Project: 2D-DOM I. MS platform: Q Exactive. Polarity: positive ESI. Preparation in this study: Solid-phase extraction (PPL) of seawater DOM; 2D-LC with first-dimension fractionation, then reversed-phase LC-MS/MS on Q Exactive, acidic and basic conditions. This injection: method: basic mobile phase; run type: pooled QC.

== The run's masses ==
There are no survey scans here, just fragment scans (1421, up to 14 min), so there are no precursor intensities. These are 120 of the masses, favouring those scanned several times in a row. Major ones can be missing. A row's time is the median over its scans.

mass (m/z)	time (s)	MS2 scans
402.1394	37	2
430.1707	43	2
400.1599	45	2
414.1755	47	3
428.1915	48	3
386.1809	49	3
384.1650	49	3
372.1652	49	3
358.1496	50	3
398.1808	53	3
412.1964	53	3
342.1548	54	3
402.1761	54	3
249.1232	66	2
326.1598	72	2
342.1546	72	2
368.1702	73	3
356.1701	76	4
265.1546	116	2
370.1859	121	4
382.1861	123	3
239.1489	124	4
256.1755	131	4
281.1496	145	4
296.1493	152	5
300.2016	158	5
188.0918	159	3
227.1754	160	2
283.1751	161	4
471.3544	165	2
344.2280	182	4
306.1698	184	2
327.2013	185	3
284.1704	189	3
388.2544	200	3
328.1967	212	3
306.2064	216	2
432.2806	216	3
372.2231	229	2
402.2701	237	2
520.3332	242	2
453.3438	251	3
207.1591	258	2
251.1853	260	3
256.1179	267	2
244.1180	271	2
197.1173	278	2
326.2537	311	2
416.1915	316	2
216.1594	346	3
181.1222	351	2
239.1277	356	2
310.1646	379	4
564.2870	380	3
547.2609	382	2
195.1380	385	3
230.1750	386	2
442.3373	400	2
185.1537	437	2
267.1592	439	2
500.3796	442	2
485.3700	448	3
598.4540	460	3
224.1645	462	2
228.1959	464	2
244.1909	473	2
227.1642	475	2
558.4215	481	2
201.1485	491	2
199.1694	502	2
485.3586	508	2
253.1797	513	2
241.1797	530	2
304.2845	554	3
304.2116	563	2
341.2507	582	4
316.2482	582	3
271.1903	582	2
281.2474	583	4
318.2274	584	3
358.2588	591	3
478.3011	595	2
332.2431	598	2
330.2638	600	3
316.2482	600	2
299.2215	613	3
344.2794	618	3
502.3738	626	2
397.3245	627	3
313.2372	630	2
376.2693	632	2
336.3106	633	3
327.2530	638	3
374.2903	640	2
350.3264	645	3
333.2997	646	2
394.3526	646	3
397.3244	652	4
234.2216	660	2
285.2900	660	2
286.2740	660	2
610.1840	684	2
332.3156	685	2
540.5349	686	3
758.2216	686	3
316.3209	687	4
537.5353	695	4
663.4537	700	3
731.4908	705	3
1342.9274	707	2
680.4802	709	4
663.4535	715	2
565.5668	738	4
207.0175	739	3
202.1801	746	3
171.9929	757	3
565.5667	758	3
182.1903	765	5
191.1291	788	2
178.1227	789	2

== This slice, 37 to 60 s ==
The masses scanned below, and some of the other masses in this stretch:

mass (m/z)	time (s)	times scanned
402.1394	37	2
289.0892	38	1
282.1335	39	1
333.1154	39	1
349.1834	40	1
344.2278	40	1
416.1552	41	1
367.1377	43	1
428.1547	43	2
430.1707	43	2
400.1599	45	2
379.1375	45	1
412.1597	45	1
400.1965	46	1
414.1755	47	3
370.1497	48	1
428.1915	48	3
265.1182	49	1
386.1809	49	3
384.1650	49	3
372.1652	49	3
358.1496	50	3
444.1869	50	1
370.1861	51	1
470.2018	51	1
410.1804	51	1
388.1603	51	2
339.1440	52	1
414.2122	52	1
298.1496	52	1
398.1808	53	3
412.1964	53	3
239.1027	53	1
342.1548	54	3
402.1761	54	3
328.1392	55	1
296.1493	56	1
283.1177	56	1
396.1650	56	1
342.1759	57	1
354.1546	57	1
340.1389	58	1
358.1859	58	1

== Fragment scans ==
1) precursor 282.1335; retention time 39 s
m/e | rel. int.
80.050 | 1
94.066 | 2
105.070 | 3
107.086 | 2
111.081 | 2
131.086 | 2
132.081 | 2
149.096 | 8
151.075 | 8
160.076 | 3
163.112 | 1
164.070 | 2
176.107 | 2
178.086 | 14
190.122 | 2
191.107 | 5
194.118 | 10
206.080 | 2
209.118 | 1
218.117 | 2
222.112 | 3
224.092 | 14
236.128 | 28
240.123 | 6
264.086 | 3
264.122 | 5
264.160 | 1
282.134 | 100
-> Ion C14H20NO5+, likely [M+H]+ of C14H19NO5; structure open. (p = 0.96). Likely class: Carboxylic acids and derivatives.
Chance of each structure for C14H19NO5 [M+H]+: 0.22 CC(=O)C=CC=C(C)C1CNC(C(=O)O)C1CC(=O)O (in silico) | 0.78 not listed
Assigned peaks: 282.134 = C14H20NO5+ precursor | 240.123 = C12H18NO4+ loss of C2H2O | 236.128 = C13H18NO3+ loss of CH2O2 | 224.092 = C11H14NO4+ loss of C3H6O | 209.118 = C12H17O3+ loss of C2H3NO2 | 194.118 = C11H16NO2+ loss of C3H4O3 | 191.107 = C12H15O2+ loss of C2H5NO3 | 190.122 = C12H16NO+ loss of C2H4O4 | 178.086 = C10H12NO2+ | 176.107 = C11H14NO+ | 164.070 = C9H10NO2+ | 163.112 = C11H15O+ | 160.076 = C10H10NO+ | 151.075 = C9H11O2+ | 149.096 = C10H13O+ | 132.081 = C9H10N+ | 131.086 = C10H11+ | 111.081 = C7H11O+ | 107.086 = C8H11+ | 105.070 = C8H9+ | 94.066 = C6H8N+ | 80.050 = C5H6N+

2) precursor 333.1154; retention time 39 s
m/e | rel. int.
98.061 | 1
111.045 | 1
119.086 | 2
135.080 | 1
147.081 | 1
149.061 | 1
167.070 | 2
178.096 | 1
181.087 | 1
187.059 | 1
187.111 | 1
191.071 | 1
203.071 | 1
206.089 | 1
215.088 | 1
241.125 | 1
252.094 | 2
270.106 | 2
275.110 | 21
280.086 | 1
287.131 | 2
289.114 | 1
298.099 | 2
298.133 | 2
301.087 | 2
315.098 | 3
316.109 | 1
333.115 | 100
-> Tentative composition C12H22NaO9+. (p = 0.59).
Assigned peaks: 333.115 = C12H22NaO9+ precursor | 275.110 = C10H20NaO7+ loss of C2H2O2 | 191.071 = C11H11O3+ | 187.059 = C6H12NaO5+ | 181.087 = C10H13O3+ | 167.070 = C9H11O3+ | 149.061 = C9H9O2+ | 147.081 = C10H11O+ | 135.080 = C9H11O+ | 119.086 = C9H11+ | 111.045 = C6H7O2+

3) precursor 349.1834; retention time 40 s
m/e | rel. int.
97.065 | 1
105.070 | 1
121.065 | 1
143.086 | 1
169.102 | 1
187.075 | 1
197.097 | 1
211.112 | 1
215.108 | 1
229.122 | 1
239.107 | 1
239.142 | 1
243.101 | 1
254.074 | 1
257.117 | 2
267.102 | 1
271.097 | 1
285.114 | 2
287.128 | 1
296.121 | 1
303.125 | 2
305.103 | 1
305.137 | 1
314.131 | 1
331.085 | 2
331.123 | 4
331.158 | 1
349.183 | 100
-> The ion is C14H30NaO8+. Another ion of the same compound would help confirm this.

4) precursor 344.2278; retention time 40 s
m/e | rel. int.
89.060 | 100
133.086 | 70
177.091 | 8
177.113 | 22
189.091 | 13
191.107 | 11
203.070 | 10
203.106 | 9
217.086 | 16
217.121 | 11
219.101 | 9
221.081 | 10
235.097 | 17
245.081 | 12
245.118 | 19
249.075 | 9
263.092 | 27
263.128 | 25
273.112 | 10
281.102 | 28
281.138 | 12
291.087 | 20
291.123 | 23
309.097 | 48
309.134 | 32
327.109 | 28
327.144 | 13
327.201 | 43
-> Likely heptaethylene glycol, OCCOCCOCCOCCOCCOCCOCCO or a close isomer (C14H30O8, [M+NH4]+). Much of the strong signal is not assigned to this ion.

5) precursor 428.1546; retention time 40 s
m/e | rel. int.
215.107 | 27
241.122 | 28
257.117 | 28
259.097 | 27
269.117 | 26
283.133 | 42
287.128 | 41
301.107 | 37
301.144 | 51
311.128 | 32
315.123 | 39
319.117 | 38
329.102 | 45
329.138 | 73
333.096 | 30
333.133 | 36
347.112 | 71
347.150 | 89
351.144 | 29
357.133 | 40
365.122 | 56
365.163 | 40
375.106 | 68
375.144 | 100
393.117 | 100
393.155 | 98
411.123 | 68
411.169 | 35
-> Ion C19H26NO10+, likely [M+NH4]+ of C19H22O10; structure open.

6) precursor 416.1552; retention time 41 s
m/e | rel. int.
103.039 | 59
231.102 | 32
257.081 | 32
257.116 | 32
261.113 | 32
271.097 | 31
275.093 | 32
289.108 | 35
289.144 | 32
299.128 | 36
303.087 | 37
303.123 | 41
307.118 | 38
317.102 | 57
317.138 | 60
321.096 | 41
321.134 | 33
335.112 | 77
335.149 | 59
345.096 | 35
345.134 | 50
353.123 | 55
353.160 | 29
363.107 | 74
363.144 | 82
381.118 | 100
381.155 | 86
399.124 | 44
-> Ion C18H26NO10+, likely [M+NH4]+ of C18H22O10; structure open. (p = 0.95).
Assigned peaks: 381.118 = C18H21O9+ loss of H2O + NH3 | 335.112 = C17H19O7+ | 321.134 = C17H21O6+ loss of CH5NO4 | 317.102 = C17H17O6+ | 307.118 = C16H19O6+ | 303.123 = C17H19O5+ | 303.087 = C16H15O6+ | 289.144 = C17H21O4+ | 289.108 = C16H17O5+ | 275.093 = C15H15O5+ | 271.097 = C16H15O4+ | 261.113 = C15H17O4+ | 257.081 = C15H13O4+ | 231.102 = C14H15O3+ | 103.039 = C4H7O3+

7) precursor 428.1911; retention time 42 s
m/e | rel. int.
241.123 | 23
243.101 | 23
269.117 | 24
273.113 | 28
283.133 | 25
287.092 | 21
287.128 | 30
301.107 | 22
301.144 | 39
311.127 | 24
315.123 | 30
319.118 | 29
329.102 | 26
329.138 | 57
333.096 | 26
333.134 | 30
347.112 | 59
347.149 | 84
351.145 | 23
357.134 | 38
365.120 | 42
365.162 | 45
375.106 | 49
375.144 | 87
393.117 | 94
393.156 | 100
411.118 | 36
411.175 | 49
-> Ion C20H30NO9+, likely [M+NH4]+ of C20H26O9; structure open. (p = 0.96).
Assigned peaks: 393.156 = C20H25O8+ loss of H2O + NH3 | 375.144 = C20H23O7+ loss of 2 H2O + NH3 | 357.134 = C20H21O6+ | 351.145 = C18H23O7+ loss of C2H7NO2 | 347.149 = C19H23O6+ | 333.134 = C18H21O6+ | 329.138 = C19H21O5+ | 329.102 = C18H17O6+ | 319.118 = C17H19O6+ | 315.123 = C18H19O5+ | 301.144 = C18H21O4+ | 301.107 = C17H17O5+ | 287.128 = C17H19O4+ | 283.133 = C18H19O3+ | 269.117 = C17H17O3+

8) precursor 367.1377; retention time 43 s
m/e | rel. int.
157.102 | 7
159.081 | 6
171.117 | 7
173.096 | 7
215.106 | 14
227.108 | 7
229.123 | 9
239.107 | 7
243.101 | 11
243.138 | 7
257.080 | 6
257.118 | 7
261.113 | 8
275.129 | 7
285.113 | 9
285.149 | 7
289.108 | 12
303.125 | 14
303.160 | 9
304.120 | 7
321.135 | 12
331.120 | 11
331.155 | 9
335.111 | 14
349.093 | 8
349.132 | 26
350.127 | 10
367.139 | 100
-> The ion is C18H23O8+. Possibly formed in the source. (p = 0.91).
Assigned peaks: 367.139 = C18H23O8+ precursor | 331.120 = C18H19O6+ loss of 2 H2O | 321.135 = C17H21O6+ loss of CH2O2 | 289.108 = C16H17O5+ loss of C2H6O3 | 285.113 = C17H17O4+ | 275.129 = C16H19O4+ loss of C2H4O4 | 261.113 = C15H17O4+ | 257.118 = C16H17O3+ | 243.138 = C16H19O2+ | 239.107 = C16H15O2+ | 229.123 = C15H17O2+ | 227.108 = C15H15O2+ | 215.106 = C14H15O2+ | 173.096 = C12H13O+ | 171.117 = C13H15+ | 159.081 = C11H11O+ | 157.102 = C12H13+

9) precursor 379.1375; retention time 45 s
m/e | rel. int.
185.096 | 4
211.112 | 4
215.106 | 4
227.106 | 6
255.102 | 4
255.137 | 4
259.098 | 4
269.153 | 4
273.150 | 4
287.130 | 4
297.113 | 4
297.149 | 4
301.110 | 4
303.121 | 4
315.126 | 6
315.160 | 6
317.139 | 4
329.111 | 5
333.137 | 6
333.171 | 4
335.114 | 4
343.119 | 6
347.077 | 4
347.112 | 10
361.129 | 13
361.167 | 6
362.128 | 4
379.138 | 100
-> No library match. No confident formula. Mass differences fit CH4O to 347.112, 2 H2O to 343.119.

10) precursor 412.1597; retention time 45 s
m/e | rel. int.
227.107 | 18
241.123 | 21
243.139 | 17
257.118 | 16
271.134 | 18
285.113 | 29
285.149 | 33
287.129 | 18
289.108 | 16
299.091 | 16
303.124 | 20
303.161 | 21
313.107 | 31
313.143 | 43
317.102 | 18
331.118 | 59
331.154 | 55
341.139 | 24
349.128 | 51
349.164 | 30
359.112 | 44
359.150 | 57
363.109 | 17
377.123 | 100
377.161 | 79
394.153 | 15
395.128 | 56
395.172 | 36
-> Ion C19H26NO9+, likely [M+NH4]+ of C19H22O9; structure open. (p = 0.89).
Assigned peaks: 363.109 = C18H19O8+ | 359.112 = C19H19O7+ loss of 2 H2O + NH3 | 349.128 = C18H21O7+ loss of CH5NO2 | 331.118 = C18H19O6+ | 317.102 = C17H17O6+ | 313.107 = C18H17O5+ | 303.161 = C18H23O4+ | 303.124 = C17H19O5+ | 299.091 = C17H15O5+ | 289.108 = C16H17O5+ | 287.129 = C17H19O4+ | 285.149 = C18H21O3+ | 285.113 = C17H17O4+ | 271.134 = C17H19O3+ | 257.118 = C16H17O3+ | 243.139 = C16H19O2+ | 241.123 = C16H17O2+ | 227.107 = C15H15O2+

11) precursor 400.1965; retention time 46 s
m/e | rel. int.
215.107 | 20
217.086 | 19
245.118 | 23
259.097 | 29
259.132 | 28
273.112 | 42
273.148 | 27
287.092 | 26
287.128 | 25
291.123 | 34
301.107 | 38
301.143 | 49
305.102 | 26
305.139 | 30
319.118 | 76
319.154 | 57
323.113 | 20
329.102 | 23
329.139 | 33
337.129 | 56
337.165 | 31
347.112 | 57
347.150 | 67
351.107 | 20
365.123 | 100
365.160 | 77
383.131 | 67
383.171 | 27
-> Ion C19H30NO8+, likely [M+NH4]+ of C19H26O8; structure open. (p = 0.95).
Assigned peaks: 383.171 = C19H27O8+ loss of NH3 | 365.160 = C19H25O7+ loss of H2O + NH3 | 347.150 = C19H23O6+ loss of 2 H2O + NH3 | 337.165 = C18H25O6+ loss of CH5NO2 | 337.129 = C17H21O7+ | 329.139 = C19H21O5+ | 323.113 = C16H19O7+ | 319.154 = C18H23O5+ | 319.118 = C17H19O6+ | 305.139 = C17H21O5+ | 305.102 = C16H17O6+ | 301.143 = C18H21O4+ | 301.107 = C17H17O5+ | 291.123 = C16H19O5+ | 287.128 = C17H19O4+ | 287.092 = C16H15O5+ | 273.112 = C16H17O4+ | 217.086 = C13H13O3+ | 215.107 = C14H15O2+

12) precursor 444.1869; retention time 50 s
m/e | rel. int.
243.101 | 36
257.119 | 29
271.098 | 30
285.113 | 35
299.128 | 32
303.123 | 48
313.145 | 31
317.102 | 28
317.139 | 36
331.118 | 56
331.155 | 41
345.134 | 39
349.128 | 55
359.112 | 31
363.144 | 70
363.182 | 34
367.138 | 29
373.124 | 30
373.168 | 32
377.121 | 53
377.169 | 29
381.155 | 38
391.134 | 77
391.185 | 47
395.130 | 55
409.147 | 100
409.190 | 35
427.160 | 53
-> The ion is C20H30NO10+. (p = 1.00).
Assigned peaks: 427.160 = C20H27O10+ loss of NH3 | 391.185 = C17H29NO9+• | 381.155 = C19H25O8+ loss of CH5NO2 | 377.169 = C16H27NO9+• | 363.144 = C19H23O7+ | 349.128 = C18H21O7+ | 345.134 = C19H21O6+ | 331.155 = C19H23O5+ | 331.118 = C18H19O6+ | 317.139 = C18H21O5+ | 317.102 = C17H17O6+ | 313.145 = C19H21O4+ | 303.123 = C17H19O5+ | 299.128 = C18H19O4+ | 285.113 = C17H17O4+

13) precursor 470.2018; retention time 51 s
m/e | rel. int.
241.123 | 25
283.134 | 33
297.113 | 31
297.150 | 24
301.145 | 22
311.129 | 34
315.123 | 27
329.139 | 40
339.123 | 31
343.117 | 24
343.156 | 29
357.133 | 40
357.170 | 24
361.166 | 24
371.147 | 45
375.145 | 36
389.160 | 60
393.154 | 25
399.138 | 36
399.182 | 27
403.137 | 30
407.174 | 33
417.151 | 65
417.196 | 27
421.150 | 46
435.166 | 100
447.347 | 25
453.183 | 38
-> Ion C22H32NO10+, likely [M+NH4]+ of C22H28O10; structure open. (p = 0.92).
Assigned peaks: 435.166 = C22H27O9+ loss of H2O + NH3 | 421.150 = C21H25O9+ | 389.160 = C21H25O7+ | 375.145 = C20H23O7+ | 361.166 = C20H25O6+ | 357.170 = C21H25O5+ | 357.133 = C20H21O6+ | 343.156 = C20H23O5+ | 343.117 = C19H19O6+ | 339.123 = C20H19O5+ | 329.139 = C19H21O5+ | 311.129 = C19H19O4+ | 301.145 = C18H21O4+ | 297.150 = C19H21O3+ | 241.123 = C16H17O2+

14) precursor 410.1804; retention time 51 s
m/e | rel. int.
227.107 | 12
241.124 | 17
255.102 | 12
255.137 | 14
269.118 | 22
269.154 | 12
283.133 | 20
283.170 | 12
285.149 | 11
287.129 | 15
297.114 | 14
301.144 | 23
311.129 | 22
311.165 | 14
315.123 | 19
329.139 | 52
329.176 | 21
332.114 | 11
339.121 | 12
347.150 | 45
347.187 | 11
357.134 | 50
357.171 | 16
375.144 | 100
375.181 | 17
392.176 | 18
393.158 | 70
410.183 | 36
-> Ion C20H28NO8+, likely [M+NH4]+ of C20H24O8; structure open. (p = 0.96).
Assigned peaks: 410.183 = C20H28NO8+ precursor | 375.144 = C20H23O7+ loss of H2O + NH3 | 357.134 = C20H21O6+ loss of 2 H2O + NH3 | 347.150 = C19H23O6+ loss of CH5NO2 | 332.114 = C17H18NO6+ | 329.139 = C19H21O5+ | 315.123 = C18H19O5+ | 311.129 = C19H19O4+ | 301.144 = C18H21O4+ | 297.114 = C18H17O4+ | 287.129 = C17H19O4+ | 285.149 = C18H21O3+ | 283.170 = C19H23O2+ | 283.133 = C18H19O3+ | 269.154 = C18H21O2+ | 269.118 = C17H17O3+ | 241.124 = C16H17O2+ | 227.107 = C15H15O2+

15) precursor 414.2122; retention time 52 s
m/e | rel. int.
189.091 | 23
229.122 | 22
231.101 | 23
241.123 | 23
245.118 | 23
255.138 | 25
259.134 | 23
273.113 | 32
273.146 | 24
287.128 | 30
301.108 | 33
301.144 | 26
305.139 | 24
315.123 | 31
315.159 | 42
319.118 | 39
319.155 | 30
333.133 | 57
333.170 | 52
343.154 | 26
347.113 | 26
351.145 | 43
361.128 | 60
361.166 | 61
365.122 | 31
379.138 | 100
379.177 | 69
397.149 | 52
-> Ion C20H32NO8+, likely [M+NH4]+ of C20H28O8; structure open. (p = 0.97).
Assigned peaks: 379.177 = C20H27O7+ loss of H2O + NH3 | 361.166 = C20H25O6+ loss of 2 H2O + NH3 | 351.145 = C18H23O7+ | 343.154 = C20H23O5+ | 333.170 = C19H25O5+ | 333.133 = C18H21O6+ | 319.155 = C18H23O5+ | 319.118 = C17H19O6+ | 315.159 = C19H23O4+ | 315.123 = C18H19O5+ | 305.139 = C17H21O5+ | 301.144 = C18H21O4+ | 301.108 = C17H17O5+ | 287.128 = C17H19O4+ | 255.138 = C17H19O2+ | 189.091 = C12H13O2+

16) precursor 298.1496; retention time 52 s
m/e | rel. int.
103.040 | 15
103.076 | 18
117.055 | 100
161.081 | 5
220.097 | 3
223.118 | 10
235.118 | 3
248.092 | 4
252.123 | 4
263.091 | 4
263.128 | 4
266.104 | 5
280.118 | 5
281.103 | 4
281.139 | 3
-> [M+NH4]+ of C11H20O8; best candidate, uncertain: COC(=O)COCCOCCOCCOCC(=O)O. (p = 0.54). Likely class: Carboxylic acids and derivatives.
Chance of each structure for C11H20O8 [M+NH4]+: 0.54 COC(=O)COCCOCCOCCOCC(=O)O | 0.46 not listed
Assigned peaks: 223.118 = C9H19O6+ loss of C2H5NO2 | 161.081 = C7H13O4+ | 117.055 = C5H9O3+ | 103.076 = C5H11O2+ | 103.040 = C4H7O3+

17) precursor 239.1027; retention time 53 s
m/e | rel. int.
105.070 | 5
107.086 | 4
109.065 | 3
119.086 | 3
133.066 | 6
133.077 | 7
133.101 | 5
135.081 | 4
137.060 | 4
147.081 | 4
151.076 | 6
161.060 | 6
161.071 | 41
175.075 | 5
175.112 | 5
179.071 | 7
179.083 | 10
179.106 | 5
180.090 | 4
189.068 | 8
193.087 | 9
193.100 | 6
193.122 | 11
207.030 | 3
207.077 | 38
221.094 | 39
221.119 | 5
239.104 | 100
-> Ion C11H15N2O4+, likely [M+H]+ of C11H14N2O4; structure open. (p = 0.96).
Chance of each structure for C11H14N2O4 [M+H]+: 0.17 3-[5-(3-methoxy-3-oxopropyl)pyrazin-2-yl]propanoic acid, COC(=O)CCc1cnc(CCC(=O)O)cn1 | 0.83 not listed
Assigned peaks: 239.104 = C11H15N2O4+ precursor | 207.077 = C10H11N2O3+ loss of CH4O | 180.090 = C9H12N2O2+• | 179.083 = C9H11N2O2+ loss of C2H4O2 | 179.071 = C10H11O3+ loss of CH4N2O | 161.071 = C9H9N2O+ loss of C2H6O3 | 161.060 = C10H9O2+ loss of CH6N2O2 | 151.076 = C9H11O2+ loss of C2H4N2O2 | 147.081 = C10H11O+ loss of CH4N2O3 | 137.060 = C8H9O2+ | 135.081 = C9H11O+ | 133.101 = C10H13+ | 133.077 = C8H9N2+ | 133.066 = C9H9O+ | 119.086 = C9H11+ | 109.065 = C7H9O+ | 107.086 = C8H11+ | 105.070 = C8H9+

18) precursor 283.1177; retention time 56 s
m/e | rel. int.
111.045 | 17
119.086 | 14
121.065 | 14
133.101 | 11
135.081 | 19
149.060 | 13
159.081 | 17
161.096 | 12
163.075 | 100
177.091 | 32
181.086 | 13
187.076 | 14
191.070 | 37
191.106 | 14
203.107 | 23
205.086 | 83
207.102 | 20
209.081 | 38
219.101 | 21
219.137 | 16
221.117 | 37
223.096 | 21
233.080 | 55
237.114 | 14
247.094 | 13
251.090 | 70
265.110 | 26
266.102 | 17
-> The ion is C14H19O6+. (p = 1.00).
Assigned peaks: 237.114 = C13H17O4+ loss of CH2O2 | 221.117 = C13H17O3+ loss of CH2O3 | 209.081 = C11H13O4+ loss of C3H6O2 | 207.102 = C12H15O3+ loss of C2H4O3 | 205.086 = C12H13O3+ loss of C2H6O3 | 203.107 = C13H15O2+ loss of CH4O4 | 191.106 = C12H15O2+ loss of C2H4O4 | 191.070 = C11H11O3+ loss of C3H8O3 | 187.076 = C12H11O2+ | 181.086 = C10H13O3+ | 177.091 = C11H13O2+ | 163.075 = C10H11O2+ | 161.096 = C11H13O+ | 159.081 = C11H11O+ | 149.060 = C9H9O2+ | 135.081 = C9H11O+ | 133.101 = C10H13+ | 121.065 = C8H9O+ | 119.086 = C9H11+ | 111.045 = C6H7O2+

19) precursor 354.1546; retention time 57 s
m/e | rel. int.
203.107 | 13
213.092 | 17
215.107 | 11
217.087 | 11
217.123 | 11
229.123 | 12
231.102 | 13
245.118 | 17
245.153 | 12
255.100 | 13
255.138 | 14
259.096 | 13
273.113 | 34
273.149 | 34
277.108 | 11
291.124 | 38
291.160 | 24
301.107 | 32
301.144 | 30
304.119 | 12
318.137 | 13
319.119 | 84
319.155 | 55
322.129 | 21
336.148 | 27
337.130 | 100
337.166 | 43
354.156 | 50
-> The ion is C17H24NO7+. (p = 1.00).
Assigned peaks: 354.156 = C17H24NO7+ precursor | 337.130 = C17H21O7+ loss of NH3 | 322.129 = C16H20NO6+ loss of CH4O | 319.119 = C17H19O6+ loss of H2O + NH3 | 304.119 = C16H18NO5+ | 301.107 = C17H17O5+ loss of 2 H2O + NH3 | 291.124 = C16H19O5+ loss of CH5NO2 | 277.108 = C15H17O5+ loss of C2H7NO2 | 273.113 = C16H17O4+ | 259.096 = C15H15O4+ | 245.153 = C16H21O2+ | 245.118 = C15H17O3+ | 231.102 = C14H15O3+ | 229.123 = C15H17O2+ | 217.123 = C14H17O2+ | 217.087 = C13H13O3+ | 215.107 = C14H15O2+ | 213.092 = C14H13O2+ | 203.107 = C13H15O2+

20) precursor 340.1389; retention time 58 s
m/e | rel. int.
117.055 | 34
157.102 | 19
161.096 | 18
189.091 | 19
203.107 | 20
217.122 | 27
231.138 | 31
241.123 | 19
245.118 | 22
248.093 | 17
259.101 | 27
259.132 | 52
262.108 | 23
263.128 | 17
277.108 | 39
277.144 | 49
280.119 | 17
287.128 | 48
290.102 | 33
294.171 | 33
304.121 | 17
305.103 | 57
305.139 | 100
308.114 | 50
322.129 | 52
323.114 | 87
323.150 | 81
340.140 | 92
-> Tentative composition C16H22NO7+. (p = 0.84).
Assigned peaks: 340.140 = C16H22NO7+ precursor | 323.114 = C16H19O7+ loss of NH3 | 322.129 = C16H20NO6+ loss of H2O | 308.114 = C15H18NO6+ loss of CH4O | 305.103 = C16H17O6+ loss of H2O + NH3 | 280.119 = C14H18NO5+ loss of C2H4O2 | 277.108 = C15H17O5+ loss of CH5NO2 | 263.128 = C15H19O4+ loss of CH3NO3 | 262.108 = C14H16NO4+ loss of C2H6O3 | 248.093 = C13H14NO4+ loss of C3H8O3 | 245.118 = C15H17O3+ loss of CH5NO4 | 231.138 = C15H19O2+ | 203.107 = C13H15O2+ | 189.091 = C12H13O2+ | 161.096 = C11H13O+ | 157.102 = C12H13+ | 117.055 = C5H9O3+

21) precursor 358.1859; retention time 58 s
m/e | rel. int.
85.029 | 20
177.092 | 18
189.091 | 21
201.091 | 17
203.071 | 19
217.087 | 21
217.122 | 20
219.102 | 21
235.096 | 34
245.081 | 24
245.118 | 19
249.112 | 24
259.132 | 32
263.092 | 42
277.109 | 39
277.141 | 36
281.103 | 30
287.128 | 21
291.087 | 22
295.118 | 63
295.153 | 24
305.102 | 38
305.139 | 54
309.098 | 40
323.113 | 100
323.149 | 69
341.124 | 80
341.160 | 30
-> Ion C17H28NO7+, likely [M+NH4]+ of C17H24O7; structure open. (p = 0.87).
Assigned peaks: 341.160 = C17H25O7+ loss of NH3 | 323.149 = C17H23O6+ loss of H2O + NH3 | 305.139 = C17H21O5+ loss of 2 H2O + NH3 | 295.118 = C15H19O6+ | 287.128 = C17H19O4+ | 281.103 = C14H17O6+ | 263.092 = C14H15O5+ | 249.112 = C14H17O4+ | 245.118 = C15H17O3+ | 245.081 = C14H13O4+ | 217.122 = C14H17O2+ | 189.091 = C12H13O2+ | 177.092 = C11H13O2+ | 85.029 = C4H5O2+

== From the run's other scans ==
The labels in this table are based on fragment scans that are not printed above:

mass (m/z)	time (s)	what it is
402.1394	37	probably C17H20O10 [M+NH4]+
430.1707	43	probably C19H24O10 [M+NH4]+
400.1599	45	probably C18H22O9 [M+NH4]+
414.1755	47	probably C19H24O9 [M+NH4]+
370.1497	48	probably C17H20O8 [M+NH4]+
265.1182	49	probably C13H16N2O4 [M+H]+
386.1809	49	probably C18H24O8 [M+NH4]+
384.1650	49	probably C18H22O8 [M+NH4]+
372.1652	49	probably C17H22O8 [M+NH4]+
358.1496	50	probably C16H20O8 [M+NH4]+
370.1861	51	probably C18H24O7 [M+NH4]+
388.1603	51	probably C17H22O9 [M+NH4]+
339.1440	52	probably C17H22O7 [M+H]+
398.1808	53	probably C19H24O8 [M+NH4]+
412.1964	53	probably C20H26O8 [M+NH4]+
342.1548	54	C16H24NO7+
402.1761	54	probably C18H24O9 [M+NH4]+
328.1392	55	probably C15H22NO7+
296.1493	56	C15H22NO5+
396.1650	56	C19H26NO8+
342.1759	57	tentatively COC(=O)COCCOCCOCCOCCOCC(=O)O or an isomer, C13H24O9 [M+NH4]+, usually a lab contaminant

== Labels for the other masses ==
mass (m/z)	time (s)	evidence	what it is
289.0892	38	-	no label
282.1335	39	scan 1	probably C14H19NO5 [M+H]+
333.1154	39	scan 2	tentatively C12H22NaO9+
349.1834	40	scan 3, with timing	probably [M+Na]+ of the molecule that gives 344.2278 (likely heptaethylene glycol or an isomer), usually a lab contaminant
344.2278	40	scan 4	likely heptaethylene glycol or an isomer, C14H30O8 [M+NH4]+ (the spectrum may be mixed), usually a lab contaminant
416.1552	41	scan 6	probably C18H22O10 [M+NH4]+
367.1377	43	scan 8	probably C18H23O8+
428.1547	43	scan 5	probably C19H22O10 [M+NH4]+
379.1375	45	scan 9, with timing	probably [M+H-H2O]+ of the molecule that gives 414.1755 (C19H24O9)
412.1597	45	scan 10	probably C19H22O9 [M+NH4]+
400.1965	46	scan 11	probably C19H26O8 [M+NH4]+
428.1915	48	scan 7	probably C20H26O9 [M+NH4]+
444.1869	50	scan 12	C20H30NO10+
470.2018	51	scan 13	probably C22H28O10 [M+NH4]+
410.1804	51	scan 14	probably C20H24O8 [M+NH4]+
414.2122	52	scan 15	probably C20H28O8 [M+NH4]+
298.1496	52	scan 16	tentatively COC(=O)COCCOCCOCCOCC(=O)O, C11H20O8 [M+NH4]+, usually a lab contaminant
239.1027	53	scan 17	probably C11H14N2O4 [M+H]+
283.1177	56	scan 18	C14H19O6+
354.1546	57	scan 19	C17H24NO7+
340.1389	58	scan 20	tentatively C16H22NO7+
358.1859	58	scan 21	probably C17H24O7 [M+NH4]+

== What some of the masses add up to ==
- At 40 s, 2 masses probably come from one molecule, likely heptaethylene glycol or an isomer (C14H30O8), usually a lab contaminant: 344.2278 [M+NH4]+ and 349.1834 [M+Na]+.
- At 47 s, 2 masses probably come from one molecule, C19H24O9: 414.1755 [M+NH4]+ and 379.1375 [M+H-H2O]+.